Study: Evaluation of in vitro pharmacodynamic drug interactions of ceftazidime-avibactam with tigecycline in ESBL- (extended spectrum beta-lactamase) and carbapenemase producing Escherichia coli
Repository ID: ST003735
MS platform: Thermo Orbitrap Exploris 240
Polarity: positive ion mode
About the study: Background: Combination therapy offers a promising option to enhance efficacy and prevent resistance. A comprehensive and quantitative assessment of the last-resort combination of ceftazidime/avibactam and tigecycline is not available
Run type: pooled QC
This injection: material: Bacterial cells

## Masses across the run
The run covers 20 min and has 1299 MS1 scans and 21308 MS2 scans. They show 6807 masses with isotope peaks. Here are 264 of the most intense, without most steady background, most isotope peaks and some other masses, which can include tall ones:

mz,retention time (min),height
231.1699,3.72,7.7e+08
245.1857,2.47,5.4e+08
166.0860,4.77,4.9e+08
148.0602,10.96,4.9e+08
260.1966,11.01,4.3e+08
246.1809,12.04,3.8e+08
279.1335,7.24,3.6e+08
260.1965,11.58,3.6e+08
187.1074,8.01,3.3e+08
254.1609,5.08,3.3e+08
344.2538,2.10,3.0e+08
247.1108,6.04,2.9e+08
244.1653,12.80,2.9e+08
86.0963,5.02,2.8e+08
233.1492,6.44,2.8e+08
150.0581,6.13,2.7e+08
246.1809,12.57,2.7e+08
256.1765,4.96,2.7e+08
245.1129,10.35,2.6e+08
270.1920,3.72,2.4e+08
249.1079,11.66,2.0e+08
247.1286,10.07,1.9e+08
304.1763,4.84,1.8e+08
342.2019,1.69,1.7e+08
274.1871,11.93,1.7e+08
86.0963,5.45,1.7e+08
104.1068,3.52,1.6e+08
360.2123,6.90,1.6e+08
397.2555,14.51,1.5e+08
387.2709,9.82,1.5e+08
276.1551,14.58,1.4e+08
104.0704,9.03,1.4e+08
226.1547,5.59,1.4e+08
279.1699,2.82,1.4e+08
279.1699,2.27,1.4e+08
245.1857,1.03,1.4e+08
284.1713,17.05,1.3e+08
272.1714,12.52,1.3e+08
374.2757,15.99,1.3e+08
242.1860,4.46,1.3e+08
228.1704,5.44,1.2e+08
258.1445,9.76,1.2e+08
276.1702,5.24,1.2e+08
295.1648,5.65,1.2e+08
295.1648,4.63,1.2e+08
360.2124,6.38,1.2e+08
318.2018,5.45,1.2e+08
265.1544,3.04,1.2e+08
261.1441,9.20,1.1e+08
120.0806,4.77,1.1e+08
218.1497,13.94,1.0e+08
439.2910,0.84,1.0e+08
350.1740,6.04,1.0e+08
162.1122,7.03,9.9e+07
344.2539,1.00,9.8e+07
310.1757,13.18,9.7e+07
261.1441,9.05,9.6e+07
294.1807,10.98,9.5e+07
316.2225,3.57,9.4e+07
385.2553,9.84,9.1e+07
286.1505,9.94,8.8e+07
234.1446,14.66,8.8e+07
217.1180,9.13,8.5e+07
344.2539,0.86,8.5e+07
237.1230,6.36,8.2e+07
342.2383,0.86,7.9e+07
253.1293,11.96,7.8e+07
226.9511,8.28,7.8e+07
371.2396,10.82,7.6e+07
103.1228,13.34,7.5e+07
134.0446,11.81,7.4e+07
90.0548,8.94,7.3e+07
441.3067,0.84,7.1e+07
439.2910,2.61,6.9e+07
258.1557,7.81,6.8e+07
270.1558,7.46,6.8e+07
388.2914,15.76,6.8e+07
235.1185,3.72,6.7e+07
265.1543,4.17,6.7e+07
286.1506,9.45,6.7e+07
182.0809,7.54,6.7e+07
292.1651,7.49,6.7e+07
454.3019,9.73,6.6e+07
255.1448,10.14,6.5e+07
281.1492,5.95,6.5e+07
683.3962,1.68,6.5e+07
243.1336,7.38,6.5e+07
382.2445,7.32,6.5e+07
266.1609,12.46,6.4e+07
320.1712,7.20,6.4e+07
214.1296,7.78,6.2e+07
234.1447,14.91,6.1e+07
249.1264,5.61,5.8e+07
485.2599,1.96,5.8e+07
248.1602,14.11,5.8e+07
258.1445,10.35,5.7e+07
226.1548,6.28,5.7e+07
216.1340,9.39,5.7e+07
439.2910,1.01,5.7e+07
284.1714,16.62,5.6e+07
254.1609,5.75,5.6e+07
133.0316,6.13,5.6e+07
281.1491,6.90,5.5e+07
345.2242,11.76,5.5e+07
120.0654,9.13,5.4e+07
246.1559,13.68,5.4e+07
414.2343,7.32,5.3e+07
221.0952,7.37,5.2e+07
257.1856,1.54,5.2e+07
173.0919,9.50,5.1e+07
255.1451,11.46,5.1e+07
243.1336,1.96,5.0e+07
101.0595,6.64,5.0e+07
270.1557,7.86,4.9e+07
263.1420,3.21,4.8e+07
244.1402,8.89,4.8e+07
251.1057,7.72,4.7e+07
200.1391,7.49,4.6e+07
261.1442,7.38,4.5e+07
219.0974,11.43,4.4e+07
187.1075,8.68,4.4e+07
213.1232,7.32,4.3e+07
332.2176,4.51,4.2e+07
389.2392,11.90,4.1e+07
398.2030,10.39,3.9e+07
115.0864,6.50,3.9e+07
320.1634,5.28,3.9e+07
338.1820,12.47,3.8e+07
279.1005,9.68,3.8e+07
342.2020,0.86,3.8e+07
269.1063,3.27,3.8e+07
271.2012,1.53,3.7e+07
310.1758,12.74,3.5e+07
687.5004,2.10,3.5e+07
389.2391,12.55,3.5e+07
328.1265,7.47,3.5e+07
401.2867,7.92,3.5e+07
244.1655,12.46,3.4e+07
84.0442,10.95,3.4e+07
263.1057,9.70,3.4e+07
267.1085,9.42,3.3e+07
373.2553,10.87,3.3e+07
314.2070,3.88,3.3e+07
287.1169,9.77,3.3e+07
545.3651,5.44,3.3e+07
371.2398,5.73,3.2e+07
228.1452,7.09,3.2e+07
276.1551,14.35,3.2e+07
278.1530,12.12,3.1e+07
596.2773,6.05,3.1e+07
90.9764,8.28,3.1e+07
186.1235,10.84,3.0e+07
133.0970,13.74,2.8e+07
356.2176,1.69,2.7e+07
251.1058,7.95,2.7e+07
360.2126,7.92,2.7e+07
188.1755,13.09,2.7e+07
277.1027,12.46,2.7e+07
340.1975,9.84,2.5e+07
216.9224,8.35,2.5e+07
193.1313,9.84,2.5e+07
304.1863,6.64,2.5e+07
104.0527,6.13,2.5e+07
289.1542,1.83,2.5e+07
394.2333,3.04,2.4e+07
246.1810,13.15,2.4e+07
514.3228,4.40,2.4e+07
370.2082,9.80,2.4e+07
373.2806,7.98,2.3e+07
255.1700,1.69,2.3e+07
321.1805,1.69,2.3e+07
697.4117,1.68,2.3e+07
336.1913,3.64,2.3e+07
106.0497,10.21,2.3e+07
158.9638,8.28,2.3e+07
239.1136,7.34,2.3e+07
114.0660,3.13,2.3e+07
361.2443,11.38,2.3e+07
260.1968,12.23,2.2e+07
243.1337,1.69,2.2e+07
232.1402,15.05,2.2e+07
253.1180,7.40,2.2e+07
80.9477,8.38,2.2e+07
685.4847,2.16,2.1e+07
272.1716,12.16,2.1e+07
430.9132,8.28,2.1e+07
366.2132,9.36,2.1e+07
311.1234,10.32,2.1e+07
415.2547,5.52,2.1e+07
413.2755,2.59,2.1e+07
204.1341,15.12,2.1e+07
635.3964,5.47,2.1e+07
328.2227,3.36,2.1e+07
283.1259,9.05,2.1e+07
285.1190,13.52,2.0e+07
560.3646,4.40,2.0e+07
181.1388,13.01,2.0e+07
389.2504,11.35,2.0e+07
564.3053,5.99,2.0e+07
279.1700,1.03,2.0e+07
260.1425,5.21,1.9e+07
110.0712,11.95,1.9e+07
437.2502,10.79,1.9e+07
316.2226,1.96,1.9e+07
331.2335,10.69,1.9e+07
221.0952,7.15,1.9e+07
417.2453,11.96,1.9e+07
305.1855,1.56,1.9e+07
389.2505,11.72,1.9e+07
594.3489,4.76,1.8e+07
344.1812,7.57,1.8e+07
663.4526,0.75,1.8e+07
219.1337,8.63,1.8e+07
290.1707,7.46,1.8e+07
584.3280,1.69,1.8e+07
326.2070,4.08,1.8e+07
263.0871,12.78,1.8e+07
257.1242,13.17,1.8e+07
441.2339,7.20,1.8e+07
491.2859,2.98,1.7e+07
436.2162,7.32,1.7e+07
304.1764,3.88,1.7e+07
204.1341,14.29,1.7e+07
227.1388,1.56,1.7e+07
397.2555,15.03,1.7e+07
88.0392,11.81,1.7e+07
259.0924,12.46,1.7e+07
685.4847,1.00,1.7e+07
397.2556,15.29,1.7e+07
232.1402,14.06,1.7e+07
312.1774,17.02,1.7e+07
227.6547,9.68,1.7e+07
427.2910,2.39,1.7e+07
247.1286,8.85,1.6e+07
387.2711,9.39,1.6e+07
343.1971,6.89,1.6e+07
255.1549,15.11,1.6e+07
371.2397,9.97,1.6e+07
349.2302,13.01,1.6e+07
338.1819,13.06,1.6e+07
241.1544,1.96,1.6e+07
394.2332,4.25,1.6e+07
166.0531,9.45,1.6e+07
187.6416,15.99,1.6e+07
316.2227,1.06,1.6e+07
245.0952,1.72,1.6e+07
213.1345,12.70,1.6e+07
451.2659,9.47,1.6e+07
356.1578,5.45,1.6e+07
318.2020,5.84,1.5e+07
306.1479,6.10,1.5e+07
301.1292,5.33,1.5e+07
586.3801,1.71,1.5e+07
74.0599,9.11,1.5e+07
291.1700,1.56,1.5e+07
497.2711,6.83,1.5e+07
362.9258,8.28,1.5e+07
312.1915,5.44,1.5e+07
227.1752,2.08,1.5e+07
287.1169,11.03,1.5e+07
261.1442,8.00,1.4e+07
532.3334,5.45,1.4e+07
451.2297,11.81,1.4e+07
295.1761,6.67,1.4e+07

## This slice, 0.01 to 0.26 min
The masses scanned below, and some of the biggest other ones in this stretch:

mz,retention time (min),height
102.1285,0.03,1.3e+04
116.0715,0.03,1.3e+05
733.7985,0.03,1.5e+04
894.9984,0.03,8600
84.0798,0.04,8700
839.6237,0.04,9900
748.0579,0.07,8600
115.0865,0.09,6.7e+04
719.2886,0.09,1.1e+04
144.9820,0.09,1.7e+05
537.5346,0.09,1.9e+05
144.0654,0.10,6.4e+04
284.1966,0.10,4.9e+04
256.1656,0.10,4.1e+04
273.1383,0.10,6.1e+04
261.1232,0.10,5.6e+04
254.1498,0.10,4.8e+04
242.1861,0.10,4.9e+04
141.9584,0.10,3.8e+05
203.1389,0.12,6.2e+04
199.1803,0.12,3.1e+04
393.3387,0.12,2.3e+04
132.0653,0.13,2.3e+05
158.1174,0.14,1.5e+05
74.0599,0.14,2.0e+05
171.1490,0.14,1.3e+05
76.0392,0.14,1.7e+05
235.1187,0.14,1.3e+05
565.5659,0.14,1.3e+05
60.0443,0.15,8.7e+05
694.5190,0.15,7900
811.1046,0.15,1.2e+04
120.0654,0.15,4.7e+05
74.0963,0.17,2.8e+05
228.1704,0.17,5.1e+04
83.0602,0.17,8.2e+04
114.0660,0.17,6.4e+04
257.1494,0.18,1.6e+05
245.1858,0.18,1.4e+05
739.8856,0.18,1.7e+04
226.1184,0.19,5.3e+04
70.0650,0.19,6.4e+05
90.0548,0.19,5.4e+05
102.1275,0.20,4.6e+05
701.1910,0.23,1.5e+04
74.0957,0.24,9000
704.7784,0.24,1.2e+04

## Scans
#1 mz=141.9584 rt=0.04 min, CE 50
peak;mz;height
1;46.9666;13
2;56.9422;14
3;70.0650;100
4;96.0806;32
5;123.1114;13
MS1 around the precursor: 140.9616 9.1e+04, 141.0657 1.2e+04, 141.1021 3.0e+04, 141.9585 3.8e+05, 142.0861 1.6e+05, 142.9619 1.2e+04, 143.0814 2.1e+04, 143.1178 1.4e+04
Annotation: Formula: undetermined. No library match.

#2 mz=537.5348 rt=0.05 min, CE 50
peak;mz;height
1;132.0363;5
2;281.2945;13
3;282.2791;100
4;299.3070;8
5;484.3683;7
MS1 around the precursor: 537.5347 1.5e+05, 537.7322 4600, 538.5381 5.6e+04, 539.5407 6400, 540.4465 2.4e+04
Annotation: Tentatively N-[2-(hexadecanoylamino)ethyl]hexadecanamide, CCCCCCCCCCCCCCCC(=O)NCCNC(=O)CCCCCCCCCCCCCCC or a related isomer (C34H68N2O2, [M+H]+). Confidence 0.51. Class: Fatty Acyls.
Annotated peaks: m/z 281.2945 C18H37N2+; m/z 282.2791 C18H36NO+
Chance of each structure for C34H68N2O2 [M+H]+: N-[2-(hexadecanoylamino)ethyl]hexadecanamide, CCCCCCCCCCCCCCCC(=O)NCCNC(=O)CCCCCCCCCCCCCCC 0.35; none of these 0.65

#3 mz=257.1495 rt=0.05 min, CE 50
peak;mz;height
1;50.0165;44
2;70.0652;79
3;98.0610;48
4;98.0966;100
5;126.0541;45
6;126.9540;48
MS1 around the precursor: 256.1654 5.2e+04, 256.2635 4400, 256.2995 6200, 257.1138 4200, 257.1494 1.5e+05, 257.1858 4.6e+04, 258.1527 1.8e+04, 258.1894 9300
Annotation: Ion C12H21N2O4+, likely [M+H]+ of C12H20N2O4; structure open. Confidence 0.86. Class: Carboxylic acids and derivatives.
Annotated peaks: m/z 70.0652 C4H8N+ loss of C8H13NO4; m/z 98.0966 C6H12N+ loss of C6H9NO4; m/z 126.0541 C6H8NO2+ loss of C6H13NO2

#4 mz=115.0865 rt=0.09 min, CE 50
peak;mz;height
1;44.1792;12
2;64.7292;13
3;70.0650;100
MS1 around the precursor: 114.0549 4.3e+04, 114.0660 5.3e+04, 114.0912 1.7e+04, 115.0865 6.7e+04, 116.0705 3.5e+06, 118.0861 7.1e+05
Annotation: Ion C5H11N2O+, likely [M+H]+ of C5H10N2O; structure open. Confidence 0.72. Class: Carboxylic acids and derivatives. This scan alone may not settle the call.
Annotated peaks: m/z 70.0650 C4H8N+ loss of CH3NO
Chance of each structure for C5H10N2O [M+H]+: prolinamide, NC(=O)C1CCCN1 0.10; 3-aminopiperidin-2-one, NC1CCCNC1=O 0.04; none of these 0.86

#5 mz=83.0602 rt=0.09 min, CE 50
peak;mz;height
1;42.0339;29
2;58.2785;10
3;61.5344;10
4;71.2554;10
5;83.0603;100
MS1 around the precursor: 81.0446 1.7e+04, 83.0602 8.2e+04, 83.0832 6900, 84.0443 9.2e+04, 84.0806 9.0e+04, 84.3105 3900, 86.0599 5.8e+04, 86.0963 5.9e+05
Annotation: Composition C4H7N2+; not identified further. This scan alone may not settle the call.

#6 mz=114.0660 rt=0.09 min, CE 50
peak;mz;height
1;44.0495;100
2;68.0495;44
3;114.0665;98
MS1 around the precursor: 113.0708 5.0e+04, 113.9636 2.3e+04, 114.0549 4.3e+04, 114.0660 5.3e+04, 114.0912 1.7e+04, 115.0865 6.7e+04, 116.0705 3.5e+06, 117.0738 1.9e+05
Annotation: Ion C4H8N3O+, likely [M+H]+ of C4H7N3O; structure open. Confidence 0.88. The spectrum may be mixed.
Annotated peaks: m/z 44.0495 C2H6N+ loss of C2H2N2O; m/z 114.0665 C4H8N3O+ (precursor)
Chance of each structure for C4H7N3O [M+H]+: Creatinine, CN1CC(=O)NC1=N 0.40; none of these 0.60

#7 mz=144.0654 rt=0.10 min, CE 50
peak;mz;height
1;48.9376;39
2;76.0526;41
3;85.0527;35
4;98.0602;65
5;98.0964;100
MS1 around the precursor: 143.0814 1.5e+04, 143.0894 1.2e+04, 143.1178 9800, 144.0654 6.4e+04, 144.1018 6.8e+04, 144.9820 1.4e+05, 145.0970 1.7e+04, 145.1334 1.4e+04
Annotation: Ion C6H10NO3+, likely [M+H]+ of C6H9NO3; structure open. Confidence 0.77. The spectrum may be mixed.
Annotated peaks: m/z 98.0602 C5H8NO+ loss of CH2O2

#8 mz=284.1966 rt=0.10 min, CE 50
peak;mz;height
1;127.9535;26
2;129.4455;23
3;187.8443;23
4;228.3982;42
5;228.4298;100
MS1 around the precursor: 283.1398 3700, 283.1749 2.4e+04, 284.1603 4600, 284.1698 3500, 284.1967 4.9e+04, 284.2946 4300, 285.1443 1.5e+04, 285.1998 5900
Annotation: Best ion formula, uncertain: C14H26N3O3+. This ion alone may not settle the call. Some main peaks are unassigned, so the spectrum may be mixed.

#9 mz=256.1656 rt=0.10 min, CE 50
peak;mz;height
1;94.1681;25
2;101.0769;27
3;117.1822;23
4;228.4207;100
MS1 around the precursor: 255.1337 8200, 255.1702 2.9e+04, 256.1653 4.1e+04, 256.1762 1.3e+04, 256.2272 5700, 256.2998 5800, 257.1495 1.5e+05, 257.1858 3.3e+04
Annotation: Composition C12H22N3O3+; not identified further. This scan alone may not settle the call. Some main peaks are unassigned, so the spectrum may be mixed.

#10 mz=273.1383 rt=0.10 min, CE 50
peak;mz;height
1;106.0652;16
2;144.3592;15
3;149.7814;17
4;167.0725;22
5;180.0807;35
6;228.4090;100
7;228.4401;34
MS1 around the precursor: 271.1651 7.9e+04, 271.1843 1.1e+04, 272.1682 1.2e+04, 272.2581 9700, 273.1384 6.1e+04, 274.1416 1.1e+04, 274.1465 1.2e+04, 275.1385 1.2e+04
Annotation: Ion C19H17N2+, likely [M+H]+ of C19H16N2; structure open. Some main peaks are unassigned, so the spectrum may be mixed.

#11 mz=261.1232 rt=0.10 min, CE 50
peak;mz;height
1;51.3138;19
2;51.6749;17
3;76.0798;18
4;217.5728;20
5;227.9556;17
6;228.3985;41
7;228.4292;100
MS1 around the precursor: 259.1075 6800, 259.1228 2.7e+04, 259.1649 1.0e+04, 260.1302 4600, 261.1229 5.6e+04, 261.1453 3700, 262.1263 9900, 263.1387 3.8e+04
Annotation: Composition C14H17N2O3+; not identified further. This scan alone may not settle the call. Some main peaks are unassigned, so the spectrum may be mixed.

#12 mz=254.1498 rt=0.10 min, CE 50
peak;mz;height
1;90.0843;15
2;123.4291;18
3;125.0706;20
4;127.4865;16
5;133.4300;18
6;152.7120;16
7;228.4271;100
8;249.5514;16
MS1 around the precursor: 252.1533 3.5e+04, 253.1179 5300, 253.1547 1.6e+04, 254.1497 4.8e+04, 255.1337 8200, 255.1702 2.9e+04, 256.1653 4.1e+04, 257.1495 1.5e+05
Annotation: Composition C12H20N3O3+; not identified further. This scan alone may not settle the call. Some main peaks are unassigned, so the spectrum may be mixed.

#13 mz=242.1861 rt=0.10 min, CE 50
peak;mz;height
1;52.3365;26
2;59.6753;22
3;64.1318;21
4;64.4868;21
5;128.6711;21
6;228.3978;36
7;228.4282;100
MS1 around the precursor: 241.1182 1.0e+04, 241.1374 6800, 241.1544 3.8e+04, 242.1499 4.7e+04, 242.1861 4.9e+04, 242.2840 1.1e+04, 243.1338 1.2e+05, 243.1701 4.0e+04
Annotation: Composition C12H24N3O2+; not identified further. This scan alone may not settle the call. Some main peaks are unassigned, so the spectrum may be mixed. The spectrum may be mixed.

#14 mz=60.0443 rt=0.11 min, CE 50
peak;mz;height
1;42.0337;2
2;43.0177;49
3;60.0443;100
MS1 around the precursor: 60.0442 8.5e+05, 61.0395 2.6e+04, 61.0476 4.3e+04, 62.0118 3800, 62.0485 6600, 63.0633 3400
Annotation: Composition C2H6NO+; not identified further. Confidence 1.00. Class: Carboximidic acids and derivatives.
Annotated peaks: m/z 42.0337 C2H4N+ loss of H2O; m/z 43.0177 C2H3O+ loss of NH3; m/z 60.0443 C2H6NO+ (precursor)

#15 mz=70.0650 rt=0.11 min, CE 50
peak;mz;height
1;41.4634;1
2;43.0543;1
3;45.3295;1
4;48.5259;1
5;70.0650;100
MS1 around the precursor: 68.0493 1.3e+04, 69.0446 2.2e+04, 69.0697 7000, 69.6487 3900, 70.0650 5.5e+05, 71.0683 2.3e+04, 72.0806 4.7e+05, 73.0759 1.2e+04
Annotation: Composition C4H8N+; not identified further. This scan alone may not settle the call.

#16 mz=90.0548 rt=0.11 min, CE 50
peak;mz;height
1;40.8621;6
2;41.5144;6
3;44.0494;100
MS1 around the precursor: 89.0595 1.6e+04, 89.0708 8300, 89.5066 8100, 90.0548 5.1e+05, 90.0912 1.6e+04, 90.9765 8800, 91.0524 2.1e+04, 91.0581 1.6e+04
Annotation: Ion C3H8NO2+, likely [M+H]+ of C3H7NO2; structure open. This scan alone may not settle the call. Confidence 0.71.
Annotated peaks: m/z 44.0494 C2H6N+ loss of CH2O2
Chance of each structure for C3H7NO2 [M+H]+: Alanine, CC(N)C(=O)O 0.31; Sarcosine, CNCC(=O)O 0.03; beta-Alanine, NCCC(=O)O 0.03; none of these 0.63

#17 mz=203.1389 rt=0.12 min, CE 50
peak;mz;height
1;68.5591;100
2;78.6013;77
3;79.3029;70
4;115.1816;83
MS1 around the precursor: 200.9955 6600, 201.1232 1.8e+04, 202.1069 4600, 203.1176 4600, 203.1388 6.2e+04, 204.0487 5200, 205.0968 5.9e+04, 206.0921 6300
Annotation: Composition C9H19N2O3+; not identified further. This scan alone may not settle the call. Some main peaks are unassigned, so the spectrum may be mixed.

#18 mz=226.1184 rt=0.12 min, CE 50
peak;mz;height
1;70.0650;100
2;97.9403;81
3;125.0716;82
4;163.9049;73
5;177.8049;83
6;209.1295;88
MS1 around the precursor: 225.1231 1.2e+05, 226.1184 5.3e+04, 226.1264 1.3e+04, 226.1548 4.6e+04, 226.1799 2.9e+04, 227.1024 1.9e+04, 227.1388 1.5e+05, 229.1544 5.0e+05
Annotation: Composition C10H16N3O3+; not identified further. This ion alone may not settle the call. Some main peaks are unassigned, so the spectrum may be mixed. The spectrum may be mixed.

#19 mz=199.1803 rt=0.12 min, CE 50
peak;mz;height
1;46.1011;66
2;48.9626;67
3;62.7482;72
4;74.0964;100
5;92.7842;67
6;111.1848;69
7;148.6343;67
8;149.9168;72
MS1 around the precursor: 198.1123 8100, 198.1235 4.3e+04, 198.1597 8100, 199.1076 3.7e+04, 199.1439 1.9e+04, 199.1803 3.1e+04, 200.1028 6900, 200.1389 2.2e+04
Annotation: Best ion formula, uncertain: C11H23N2O+. Some main peaks are unassigned, so the spectrum may be mixed. The spectrum may be mixed.

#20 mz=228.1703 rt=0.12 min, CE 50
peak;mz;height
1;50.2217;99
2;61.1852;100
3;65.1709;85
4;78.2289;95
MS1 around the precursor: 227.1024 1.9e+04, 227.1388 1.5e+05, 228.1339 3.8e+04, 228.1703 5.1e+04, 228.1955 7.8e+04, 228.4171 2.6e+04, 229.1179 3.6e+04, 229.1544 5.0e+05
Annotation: Best ion formula, uncertain: C11H22N3O2+. This scan alone may not settle the call. Some main peaks are unassigned, so the spectrum may be mixed. The spectrum may be mixed.

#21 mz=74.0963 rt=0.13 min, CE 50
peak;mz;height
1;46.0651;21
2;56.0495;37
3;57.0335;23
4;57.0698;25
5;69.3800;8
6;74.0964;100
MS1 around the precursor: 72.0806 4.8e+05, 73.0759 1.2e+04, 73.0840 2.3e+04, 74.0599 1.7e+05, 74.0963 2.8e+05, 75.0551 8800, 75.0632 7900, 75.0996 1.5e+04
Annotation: Composition C4H12N+; not identified further.

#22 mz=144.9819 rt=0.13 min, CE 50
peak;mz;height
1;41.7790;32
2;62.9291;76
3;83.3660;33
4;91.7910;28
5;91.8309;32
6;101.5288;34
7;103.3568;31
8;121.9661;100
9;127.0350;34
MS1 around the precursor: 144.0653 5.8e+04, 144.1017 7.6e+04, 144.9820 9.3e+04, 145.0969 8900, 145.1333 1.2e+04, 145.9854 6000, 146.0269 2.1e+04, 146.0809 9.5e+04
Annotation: Likely inorganic or metal-containing ion. This scan alone may not settle the call. Confidence 0.78.

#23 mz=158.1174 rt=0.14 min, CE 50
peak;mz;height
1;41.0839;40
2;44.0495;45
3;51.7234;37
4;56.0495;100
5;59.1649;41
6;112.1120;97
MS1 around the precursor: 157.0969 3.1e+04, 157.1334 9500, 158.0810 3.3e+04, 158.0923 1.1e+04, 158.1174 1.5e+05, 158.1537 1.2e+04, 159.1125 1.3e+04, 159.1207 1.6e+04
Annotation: Ion C8H16NO2+, likely [M+H]+ of C8H15NO2; structure open. Confidence 0.77.
Annotated peaks: m/z 44.0495 C2H6N+ loss of C6H10O2; m/z 56.0495 C3H6N+ loss of C5H10O2; m/z 112.1120 C7H14N+ loss of CH2O2

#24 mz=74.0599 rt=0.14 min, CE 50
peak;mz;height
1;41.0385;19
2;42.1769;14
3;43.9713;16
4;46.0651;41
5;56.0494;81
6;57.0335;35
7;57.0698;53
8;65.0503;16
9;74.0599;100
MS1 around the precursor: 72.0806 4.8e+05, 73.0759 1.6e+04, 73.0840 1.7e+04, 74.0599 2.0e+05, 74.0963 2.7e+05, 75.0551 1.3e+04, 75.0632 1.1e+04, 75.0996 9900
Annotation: Ion C3H8NO+, likely [M+H]+ of C3H7NO; structure open. Confidence 0.96. The spectrum may be mixed.
Annotated peaks: m/z 46.0651 C2H8N+ loss of CO; m/z 56.0494 C3H6N+ loss of H2O; m/z 57.0335 C3H5O+ loss of NH3; m/z 74.0599 C3H8NO+ (precursor)
Chance of each structure for C3H7NO [M+H]+: Aminoacetone, CC(=O)CN 0.16; Alaninal, CC(N)C=O 0.09; Propanamide, CCC(N)=O 0.06; 3-Aminopropanal, NCCC=O 0.04; none of these 0.65

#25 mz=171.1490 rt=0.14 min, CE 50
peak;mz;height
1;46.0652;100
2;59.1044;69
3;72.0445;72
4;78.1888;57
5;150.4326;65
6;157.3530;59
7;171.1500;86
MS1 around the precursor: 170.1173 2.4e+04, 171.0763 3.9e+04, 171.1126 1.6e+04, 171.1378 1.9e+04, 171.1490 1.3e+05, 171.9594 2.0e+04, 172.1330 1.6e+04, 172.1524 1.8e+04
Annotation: Composition C9H19N2O+; not identified further. This scan alone may not settle the call.

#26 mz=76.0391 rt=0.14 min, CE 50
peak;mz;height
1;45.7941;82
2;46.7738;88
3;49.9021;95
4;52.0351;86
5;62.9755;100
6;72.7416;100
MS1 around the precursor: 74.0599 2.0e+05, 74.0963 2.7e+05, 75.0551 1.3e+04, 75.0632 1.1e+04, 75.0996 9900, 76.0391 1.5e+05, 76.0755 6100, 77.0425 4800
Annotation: Best ion formula, uncertain: C2H6NO2+. Some main peaks are unassigned, so the spectrum may be mixed.

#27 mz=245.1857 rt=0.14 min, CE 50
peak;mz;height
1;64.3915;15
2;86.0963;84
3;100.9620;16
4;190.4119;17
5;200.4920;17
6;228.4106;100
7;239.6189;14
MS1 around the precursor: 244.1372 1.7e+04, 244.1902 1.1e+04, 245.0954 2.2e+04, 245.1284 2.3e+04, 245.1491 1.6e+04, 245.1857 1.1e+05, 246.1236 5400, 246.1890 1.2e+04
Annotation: Composition C12H25N2O3+; not identified further. This scan alone may not settle the call. Some main peaks are unassigned, so the spectrum may be mixed.

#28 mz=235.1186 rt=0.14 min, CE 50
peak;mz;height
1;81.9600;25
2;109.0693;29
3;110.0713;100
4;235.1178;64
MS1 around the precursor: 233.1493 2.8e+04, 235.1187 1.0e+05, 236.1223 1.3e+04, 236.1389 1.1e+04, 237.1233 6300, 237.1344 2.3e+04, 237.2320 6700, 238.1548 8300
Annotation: Best ion formula, uncertain: C11H15N4O2+. Confidence 0.64.
Annotated peaks: m/z 110.0713 C5H8N3+ loss of C6H7NO2; m/z 235.1178 C11H15N4O2+ (precursor)
Chance of each structure for C11H14N4O2 [M+H]+: Cyclo(his-pro), O=C1C(Cc2cnc[nH]2)N=C(O)C2CCCN12 0.43; none of these 0.57

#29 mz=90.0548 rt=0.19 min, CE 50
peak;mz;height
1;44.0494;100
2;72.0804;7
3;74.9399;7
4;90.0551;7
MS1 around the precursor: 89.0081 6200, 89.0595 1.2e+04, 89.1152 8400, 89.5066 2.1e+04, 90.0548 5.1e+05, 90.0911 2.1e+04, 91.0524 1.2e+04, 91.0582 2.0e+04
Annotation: Ion C3H8NO2+, likely [M+H]+ of C3H7NO2; structure open. Confidence 0.76.
Annotated peaks: m/z 44.0494 C2H6N+ loss of CH2O2; m/z 90.0551 C3H8NO2+ (precursor)
Chance of each structure for C3H7NO2 [M+H]+: Alanine, CC(N)C(=O)O 0.34; Sarcosine, CNCC(=O)O 0.03; none of these 0.63

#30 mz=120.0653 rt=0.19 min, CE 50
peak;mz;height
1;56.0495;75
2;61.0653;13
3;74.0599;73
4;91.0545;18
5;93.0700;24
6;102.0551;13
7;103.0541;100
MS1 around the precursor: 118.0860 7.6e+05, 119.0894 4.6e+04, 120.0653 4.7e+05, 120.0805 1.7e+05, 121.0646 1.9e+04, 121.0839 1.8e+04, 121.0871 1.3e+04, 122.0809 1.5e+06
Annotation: Composition C4H10NO3+; not identified further. Confidence 1.00.
Annotated peaks: m/z 56.0495 C3H6N+ loss of CH2O2 + H2O; m/z 61.0653 C3H9O+ loss of CHNO2; m/z 74.0599 C3H8NO+ loss of CH2O2; m/z 102.0551 C4H8NO2+ loss of H2O

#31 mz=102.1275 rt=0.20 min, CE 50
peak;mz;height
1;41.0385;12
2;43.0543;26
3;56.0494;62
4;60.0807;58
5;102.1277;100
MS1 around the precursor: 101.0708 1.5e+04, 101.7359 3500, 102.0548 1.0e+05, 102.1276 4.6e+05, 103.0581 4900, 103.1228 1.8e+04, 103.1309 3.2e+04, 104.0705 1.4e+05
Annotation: Composition C6H16N+; not identified further. Confidence 1.00.
Annotated peaks: m/z 41.0385 C3H5+; m/z 43.0543 C3H7+ loss of C3H9N; m/z 60.0807 C3H10N+ loss of C3H6; m/z 102.1277 C6H16N+ (precursor)

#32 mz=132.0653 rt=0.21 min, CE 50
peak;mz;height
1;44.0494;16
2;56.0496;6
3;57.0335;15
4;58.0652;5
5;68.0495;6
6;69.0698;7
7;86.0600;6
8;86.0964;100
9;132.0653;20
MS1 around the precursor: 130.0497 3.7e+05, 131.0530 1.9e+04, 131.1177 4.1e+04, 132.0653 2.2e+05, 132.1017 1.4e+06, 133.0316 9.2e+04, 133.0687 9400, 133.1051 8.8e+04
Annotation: Composition C5H10NO3+; not identified further. Some main peaks are unassigned, so the spectrum may be mixed. The spectrum may be mixed.

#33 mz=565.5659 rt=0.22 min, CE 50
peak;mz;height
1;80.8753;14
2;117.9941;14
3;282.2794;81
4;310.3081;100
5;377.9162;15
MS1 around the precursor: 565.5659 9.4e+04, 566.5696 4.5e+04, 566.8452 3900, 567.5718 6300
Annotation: Ion C36H73N2O2+, likely [M+H]+ of C36H72N2O2; structure open.

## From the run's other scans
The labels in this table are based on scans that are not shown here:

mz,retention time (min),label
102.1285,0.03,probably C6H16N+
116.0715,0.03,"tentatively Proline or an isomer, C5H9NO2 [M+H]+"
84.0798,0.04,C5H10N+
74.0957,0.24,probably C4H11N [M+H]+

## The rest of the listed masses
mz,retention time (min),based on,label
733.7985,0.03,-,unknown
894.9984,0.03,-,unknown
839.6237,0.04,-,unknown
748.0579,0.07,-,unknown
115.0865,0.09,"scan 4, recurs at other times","probably C5H10N2O [M+H]+ (perhaps background, or a peak's tail)"
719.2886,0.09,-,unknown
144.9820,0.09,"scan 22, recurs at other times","probably an inorganic or metal-containing ion (perhaps background, or a peak's tail)"
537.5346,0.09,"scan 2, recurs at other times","tentatively N-[2-(hexadecanoylamino)ethyl]hexadecanamide or an isomer, C34H68N2O2 [M+H]+, usually a lab contaminant (perhaps background, or a peak's tail)"
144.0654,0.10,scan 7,probably C6H9NO3 [M+H]+ (the spectrum may be mixed)
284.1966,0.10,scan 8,tentatively C14H26N3O3+ (the spectrum may be mixed)
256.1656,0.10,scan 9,probably C12H22N3O3+ (the spectrum may be mixed)
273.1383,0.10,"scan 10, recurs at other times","probably C19H16N2 [M+H]+ (the spectrum may be mixed) (perhaps background, or a peak's tail)"
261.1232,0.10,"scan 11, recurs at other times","probably C14H17N2O3+ (the spectrum may be mixed) (perhaps background, or a peak's tail)"
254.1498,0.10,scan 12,probably C12H20N3O3+ (the spectrum may be mixed)
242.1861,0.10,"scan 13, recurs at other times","probably C12H24N3O2+ (the spectrum may be mixed) (perhaps background, or a peak's tail)"
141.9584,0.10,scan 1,unknown
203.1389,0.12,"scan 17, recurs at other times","probably C9H19N2O3+ (the spectrum may be mixed) (perhaps background, or a peak's tail)"
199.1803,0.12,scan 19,tentatively C11H23N2O+ (the spectrum may be mixed)
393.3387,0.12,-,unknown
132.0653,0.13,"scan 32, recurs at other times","probably C5H10NO3+ (the spectrum may be mixed) (perhaps background, or a peak's tail)"
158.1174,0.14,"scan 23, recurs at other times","probably C8H15NO2 [M+H]+ (perhaps background, or a peak's tail)"
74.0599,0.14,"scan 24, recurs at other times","probably C3H7NO [M+H]+ (the spectrum may be mixed) (perhaps background, or a peak's tail)"
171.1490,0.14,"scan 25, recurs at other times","probably C9H19N2O+ (perhaps background, or a peak's tail)"
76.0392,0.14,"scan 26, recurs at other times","tentatively C2H6NO2+ (the spectrum may be mixed) (perhaps background, or a peak's tail)"
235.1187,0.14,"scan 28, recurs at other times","tentatively C11H15N4O2+ (perhaps background, or a peak's tail)"
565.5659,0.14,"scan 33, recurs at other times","probably C36H72N2O2 [M+H]+ (perhaps background, or a peak's tail)"
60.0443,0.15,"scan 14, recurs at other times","C2H6NO+ (perhaps background, or a peak's tail)"
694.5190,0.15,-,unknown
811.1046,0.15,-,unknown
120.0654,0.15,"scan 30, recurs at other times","C4H10NO3+ (perhaps background, or a peak's tail)"
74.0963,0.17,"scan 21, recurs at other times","probably C4H12N+ (perhaps background, or a peak's tail)"
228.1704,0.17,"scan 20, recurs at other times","tentatively C11H22N3O2+ (the spectrum may be mixed) (perhaps background, or a peak's tail)"
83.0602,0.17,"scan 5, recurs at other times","probably C4H7N2+ (perhaps background, or a peak's tail)"
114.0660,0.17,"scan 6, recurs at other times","probably C4H7N3O [M+H]+ (the spectrum may be mixed) (perhaps background, or a peak's tail)"
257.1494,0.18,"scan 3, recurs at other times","probably C12H20N2O4 [M+H]+ (perhaps background, or a peak's tail)"
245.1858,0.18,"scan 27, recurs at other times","probably C12H25N2O3+ (the spectrum may be mixed) (perhaps background, or a peak's tail)"
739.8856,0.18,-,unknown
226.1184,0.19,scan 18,probably C10H16N3O3+ (the spectrum may be mixed)
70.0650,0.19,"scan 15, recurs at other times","probably C4H8N+ (perhaps background, or a peak's tail)"
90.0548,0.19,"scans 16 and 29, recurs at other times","probably C3H7NO2 [M+H]+ (perhaps background, or a peak's tail)"
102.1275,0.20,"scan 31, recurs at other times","C6H16N+ (perhaps background, or a peak's tail)"
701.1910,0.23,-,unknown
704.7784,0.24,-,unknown